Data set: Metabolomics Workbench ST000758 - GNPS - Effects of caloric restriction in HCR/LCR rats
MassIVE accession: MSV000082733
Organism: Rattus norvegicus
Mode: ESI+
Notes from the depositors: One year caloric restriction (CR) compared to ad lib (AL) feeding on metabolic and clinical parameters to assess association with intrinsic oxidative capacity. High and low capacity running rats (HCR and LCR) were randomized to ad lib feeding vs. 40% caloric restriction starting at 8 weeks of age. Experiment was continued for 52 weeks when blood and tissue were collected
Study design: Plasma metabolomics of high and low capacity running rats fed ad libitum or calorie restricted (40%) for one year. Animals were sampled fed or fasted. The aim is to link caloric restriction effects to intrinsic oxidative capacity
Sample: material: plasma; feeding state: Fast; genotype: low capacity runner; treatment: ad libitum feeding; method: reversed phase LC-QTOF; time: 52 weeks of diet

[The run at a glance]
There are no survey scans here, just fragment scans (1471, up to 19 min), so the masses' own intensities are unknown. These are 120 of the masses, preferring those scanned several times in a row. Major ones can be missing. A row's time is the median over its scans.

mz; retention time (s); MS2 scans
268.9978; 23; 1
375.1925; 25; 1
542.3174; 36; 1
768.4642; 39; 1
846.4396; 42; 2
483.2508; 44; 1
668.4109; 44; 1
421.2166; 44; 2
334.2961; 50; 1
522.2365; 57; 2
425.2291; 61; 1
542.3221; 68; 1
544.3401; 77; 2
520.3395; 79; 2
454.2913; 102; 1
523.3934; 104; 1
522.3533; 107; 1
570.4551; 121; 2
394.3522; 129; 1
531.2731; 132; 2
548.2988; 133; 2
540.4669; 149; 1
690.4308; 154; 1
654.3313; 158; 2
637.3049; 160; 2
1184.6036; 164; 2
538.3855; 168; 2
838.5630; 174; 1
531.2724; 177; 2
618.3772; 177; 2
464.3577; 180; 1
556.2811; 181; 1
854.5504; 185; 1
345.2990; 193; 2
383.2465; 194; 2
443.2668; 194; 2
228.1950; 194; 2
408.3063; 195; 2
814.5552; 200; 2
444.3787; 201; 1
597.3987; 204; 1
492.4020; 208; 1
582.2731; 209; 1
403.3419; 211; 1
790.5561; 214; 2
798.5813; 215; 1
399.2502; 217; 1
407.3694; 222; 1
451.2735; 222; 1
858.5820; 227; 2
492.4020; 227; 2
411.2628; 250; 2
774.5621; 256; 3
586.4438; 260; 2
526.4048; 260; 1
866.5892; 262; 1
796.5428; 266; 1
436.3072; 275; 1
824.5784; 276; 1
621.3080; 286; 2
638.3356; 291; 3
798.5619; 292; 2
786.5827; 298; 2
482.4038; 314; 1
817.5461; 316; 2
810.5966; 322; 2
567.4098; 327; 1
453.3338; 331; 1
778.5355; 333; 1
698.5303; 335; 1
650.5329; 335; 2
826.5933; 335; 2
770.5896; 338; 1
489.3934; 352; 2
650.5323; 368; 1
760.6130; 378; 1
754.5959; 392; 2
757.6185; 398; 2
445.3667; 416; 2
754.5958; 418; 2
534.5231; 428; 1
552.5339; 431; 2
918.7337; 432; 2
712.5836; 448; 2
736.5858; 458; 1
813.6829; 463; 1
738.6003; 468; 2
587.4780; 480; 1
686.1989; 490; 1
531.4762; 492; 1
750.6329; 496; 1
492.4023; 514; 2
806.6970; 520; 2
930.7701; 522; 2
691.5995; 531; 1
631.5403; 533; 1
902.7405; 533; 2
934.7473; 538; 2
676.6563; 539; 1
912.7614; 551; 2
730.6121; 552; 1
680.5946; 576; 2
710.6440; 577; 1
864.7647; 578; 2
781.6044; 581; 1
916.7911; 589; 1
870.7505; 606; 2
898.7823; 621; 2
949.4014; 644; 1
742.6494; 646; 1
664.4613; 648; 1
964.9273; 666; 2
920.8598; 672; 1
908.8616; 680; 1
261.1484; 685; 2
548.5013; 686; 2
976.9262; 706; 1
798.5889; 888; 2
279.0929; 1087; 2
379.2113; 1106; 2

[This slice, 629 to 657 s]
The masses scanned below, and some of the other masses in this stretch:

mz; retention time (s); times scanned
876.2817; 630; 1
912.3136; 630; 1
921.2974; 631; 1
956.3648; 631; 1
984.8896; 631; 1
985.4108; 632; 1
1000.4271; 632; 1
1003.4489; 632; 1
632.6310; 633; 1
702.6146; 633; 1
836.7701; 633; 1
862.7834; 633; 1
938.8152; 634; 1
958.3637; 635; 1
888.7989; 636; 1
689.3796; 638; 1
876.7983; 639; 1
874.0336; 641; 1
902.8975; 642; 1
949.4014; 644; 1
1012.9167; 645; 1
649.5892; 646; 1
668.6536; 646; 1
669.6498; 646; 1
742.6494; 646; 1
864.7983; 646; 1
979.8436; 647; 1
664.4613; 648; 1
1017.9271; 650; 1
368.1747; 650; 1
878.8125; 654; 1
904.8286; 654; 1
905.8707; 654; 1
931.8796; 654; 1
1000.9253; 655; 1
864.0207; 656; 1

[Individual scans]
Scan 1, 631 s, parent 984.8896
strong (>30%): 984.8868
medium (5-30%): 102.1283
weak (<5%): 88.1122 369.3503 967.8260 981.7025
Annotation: Fragments with one fitting formula: 102.1283 C6H16N+, 88.1122 C5H14N+.

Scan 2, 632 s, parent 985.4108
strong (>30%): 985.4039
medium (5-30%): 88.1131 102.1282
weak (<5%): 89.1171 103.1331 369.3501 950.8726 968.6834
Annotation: Fragments with one fitting formula: 102.1282 C6H16N+, 88.1131 C5H14N+.

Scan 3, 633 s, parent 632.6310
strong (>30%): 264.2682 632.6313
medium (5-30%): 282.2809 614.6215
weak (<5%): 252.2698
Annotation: Ion formula C42H82NO2+; adduct and structure open. (p = 1.00).
Peak assignments:
  632.6313 C42H82NO2+ precursor
  614.6215 C42H80NO+ loss of H2O
  282.2809 C18H36NO+
  264.2682 C18H34N+
  252.2698 C17H34N+

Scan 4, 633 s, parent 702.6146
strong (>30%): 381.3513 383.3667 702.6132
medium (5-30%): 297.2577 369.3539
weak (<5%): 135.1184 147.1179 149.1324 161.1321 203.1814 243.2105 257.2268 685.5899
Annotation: SE 28:1/20:5, CCC=CCC=CCC=CCC=CCC=CCCCC(=O)OC1CCC2(C)C(=CCC3C2CCC2(C)C(C(C)CCC(C)C(C)C)CCC32)C1 or a close isomer (C48H76O2, [M+NH4]+). (p = 0.96). Likely class: Steroids and steroid derivatives.
Peak assignments:
  702.6132 C48H80NO2+ precursor
  685.5899 C48H77O2+ loss of NH3
  383.3667 C28H47+
  381.3513 C28H45+
  369.3539 C27H45+
  297.2577 C22H33+
  161.1321 C12H17+
  147.1179 C11H15+
Candidates for C48H76O2 [M+NH4]+, with the chance of each:
  SE 28:1/20:5, CCC=CCC=CCC=CCC=CCC=CCCCC(=O)OC1CCC2(C)C(=CCC3C2CCC2(C)C(C(C)CCC(C)C(C)C)CCC32)C1, p=48%
  none of these, p=52%

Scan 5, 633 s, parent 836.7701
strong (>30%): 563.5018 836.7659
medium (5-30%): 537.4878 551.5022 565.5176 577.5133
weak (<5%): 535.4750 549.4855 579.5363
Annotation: Lipid: TG 49:1 (C52H98O6, [M+NH4]+).
Peak assignments:
  836.7659 C52H102NO6+ precursor
  579.5363 C37H71O4+
  565.5176 C36H69O4+
  563.5018 C36H67O4+
  551.5022 C35H67O4+
  549.4855 C35H65O4+
  537.4878 C34H65O4+
  535.4750 C34H63O4+

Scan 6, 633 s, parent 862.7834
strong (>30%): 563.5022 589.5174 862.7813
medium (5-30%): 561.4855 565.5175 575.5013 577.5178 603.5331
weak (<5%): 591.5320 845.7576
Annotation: triacylglycerol; TG 51:2; C54H100O6; [M+NH4]+.
Peak assignments:
  862.7813 C54H104NO6+ precursor
  845.7576 C54H101O6+ loss of NH3
  603.5331 C39H71O4+
  591.5320 C38H71O4+
  589.5174 C38H69O4+
  577.5178 C37H69O4+
  575.5013 C37H67O4+
  565.5175 C36H69O4+
  563.5022 C36H67O4+
  561.4855 C36H65O4+

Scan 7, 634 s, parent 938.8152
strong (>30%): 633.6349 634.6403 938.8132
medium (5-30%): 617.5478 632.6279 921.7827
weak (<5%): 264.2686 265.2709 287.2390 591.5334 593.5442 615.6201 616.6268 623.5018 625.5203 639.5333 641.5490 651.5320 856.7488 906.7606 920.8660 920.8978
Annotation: [M+NH4]+ of TG 57:6, C60H104O6 (rule-based lipid annotation).
Peak assignments:
  938.8132 C60H108NO6+ precursor
  856.7488 C58H98NO3+
  651.5320 C43H71O4+
  641.5490 C42H73O4+
  639.5333 C42H71O4+
  634.6403 C46H82+•
  633.6349 C46H81+
  632.6279 C46H80+•
  625.5203 C41H69O4+
  623.5018 C41H67O4+
  617.5478 C40H73O4+
  591.5334 C38H71O4+
  264.2686 C18H34N+

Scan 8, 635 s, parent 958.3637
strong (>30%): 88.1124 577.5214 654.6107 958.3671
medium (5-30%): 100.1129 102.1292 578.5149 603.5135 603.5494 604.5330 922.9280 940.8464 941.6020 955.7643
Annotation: Fragments with one fitting formula: 100.1129 C6H14N+, 88.1124 C5H14N+.

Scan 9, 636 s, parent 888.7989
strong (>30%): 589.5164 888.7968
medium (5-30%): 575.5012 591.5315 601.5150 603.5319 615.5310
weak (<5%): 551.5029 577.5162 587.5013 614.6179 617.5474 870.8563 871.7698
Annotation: Level 3: TG 53:3 | C56H102O6 | [M+NH4]+.
Peak assignments:
  888.7968 C56H106NO6+ precursor
  871.7698 C56H103O6+ loss of NH3
  615.5310 C40H71O4+
  603.5319 C39H71O4+
  601.5150 C39H69O4+
  591.5315 C38H71O4+
  589.5164 C38H69O4+
  587.5013 C38H67O4+
  577.5162 C37H69O4+
  575.5012 C37H67O4+

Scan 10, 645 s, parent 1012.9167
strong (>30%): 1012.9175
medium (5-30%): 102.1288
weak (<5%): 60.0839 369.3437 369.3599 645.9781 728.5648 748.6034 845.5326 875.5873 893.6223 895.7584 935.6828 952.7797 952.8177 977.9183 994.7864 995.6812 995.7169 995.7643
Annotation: Tentative composition C65H120NO6+. What was isolated is the M+2 isotope of that ion. (p = 0.59)

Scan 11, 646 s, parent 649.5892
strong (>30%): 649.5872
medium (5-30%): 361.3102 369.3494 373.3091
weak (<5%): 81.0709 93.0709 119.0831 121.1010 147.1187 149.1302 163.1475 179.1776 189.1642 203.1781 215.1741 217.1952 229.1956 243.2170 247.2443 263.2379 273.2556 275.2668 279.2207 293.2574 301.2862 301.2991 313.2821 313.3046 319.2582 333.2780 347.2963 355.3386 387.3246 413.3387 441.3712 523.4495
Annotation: A weak lead: CE 18:2, C45H76O2, [M+H]+. (p = 0.54).
Peak assignments:
  649.5872 C45H77O2+ precursor
  523.4495 C36H59O2+ loss of C9H18
  441.3712 C30H49O2+
  413.3387 C28H45O2+
  387.3246 C26H43O2+
  373.3091 C25H41O2+
  369.3494 C27H45+
  361.3102 C24H41O2+
  355.3386 C26H43+
  347.2963 C23H39O2+
  333.2780 C22H37O2+
  263.2379 C18H31O+
  229.1956 C17H25+
  217.1952 C16H25+
  203.1781 C15H23+
  189.1642 C14H21+
  163.1475 C12H19+
  93.0709 C7H9+
  81.0709 C6H9+

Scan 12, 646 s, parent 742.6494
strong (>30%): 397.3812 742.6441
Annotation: [M+NH4]+ of C51H80O2; a weak lead is SE 29:1/22:6, CCC=CCC=CCC=CCC=CCC=CCC=CCCC(=O)OC1CCC2(C)C(=CCC3C2CCC2(C)C(C(C)CCC(CC)C(C)C)CCC32)C1 or something close to it. (p = 0.69). Likely class: Steroids and steroid derivatives.
Peak assignments:
  742.6441 C51H84NO2+ precursor
  397.3812 C29H49+

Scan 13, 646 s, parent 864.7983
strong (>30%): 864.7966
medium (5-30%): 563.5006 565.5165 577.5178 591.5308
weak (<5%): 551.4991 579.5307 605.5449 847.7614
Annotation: triacylglycerol; TG 51:1; C54H102O6; [M+NH4]+.
Peak assignments:
  864.7966 C54H106NO6+ precursor
  591.5308 C38H71O4+
  579.5307 C37H71O4+
  577.5178 C37H69O4+
  565.5165 C36H69O4+
  563.5006 C36H67O4+

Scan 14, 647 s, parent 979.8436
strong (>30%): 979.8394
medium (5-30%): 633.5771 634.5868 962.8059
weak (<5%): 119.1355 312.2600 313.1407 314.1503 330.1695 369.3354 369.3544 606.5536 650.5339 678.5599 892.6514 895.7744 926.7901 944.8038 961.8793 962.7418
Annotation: Tentative composition C63H112NO6+. What was isolated is the M+1 isotope of that ion. (p = 0.50)

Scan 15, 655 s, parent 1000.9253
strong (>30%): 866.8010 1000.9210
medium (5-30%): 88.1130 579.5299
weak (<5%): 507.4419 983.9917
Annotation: Tentative composition C64H122NO6+. This scan alone may not settle the call.

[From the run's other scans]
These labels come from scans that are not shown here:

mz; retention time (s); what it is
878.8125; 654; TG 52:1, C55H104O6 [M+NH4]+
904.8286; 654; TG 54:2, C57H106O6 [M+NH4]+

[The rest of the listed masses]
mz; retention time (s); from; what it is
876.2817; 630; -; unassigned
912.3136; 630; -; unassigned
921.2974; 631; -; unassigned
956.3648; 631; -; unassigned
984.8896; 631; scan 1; unassigned
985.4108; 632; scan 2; unassigned
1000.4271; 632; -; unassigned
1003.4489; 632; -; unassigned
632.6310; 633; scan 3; C42H82NO2+
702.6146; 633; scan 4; SE 28:1/20:5 or an isomer, C48H76O2 [M+NH4]+
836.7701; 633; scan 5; TG 49:1, C52H98O6 [M+NH4]+
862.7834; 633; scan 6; TG 51:2, C54H100O6 [M+NH4]+
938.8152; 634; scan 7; TG 57:6, C60H104O6 [M+NH4]+
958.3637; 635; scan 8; unassigned
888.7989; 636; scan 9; TG 53:3, C56H102O6 [M+NH4]+
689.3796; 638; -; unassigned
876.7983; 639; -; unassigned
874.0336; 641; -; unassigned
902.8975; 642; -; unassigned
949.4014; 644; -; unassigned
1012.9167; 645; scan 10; perhaps an isotope peak of C65H120NO6+
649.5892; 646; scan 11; tentatively CE 18:2, C45H76O2 [M+H]+
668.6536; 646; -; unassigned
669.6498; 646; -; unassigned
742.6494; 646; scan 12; tentatively SE 29:1/22:6 or an isomer, C51H80O2 [M+NH4]+
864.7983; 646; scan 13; TG 51:1, C54H102O6 [M+NH4]+
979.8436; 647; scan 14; perhaps an isotope peak of C63H112NO6+
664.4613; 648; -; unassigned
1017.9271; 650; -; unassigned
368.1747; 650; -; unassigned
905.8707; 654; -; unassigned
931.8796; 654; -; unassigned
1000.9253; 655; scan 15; tentatively C64H122NO6+
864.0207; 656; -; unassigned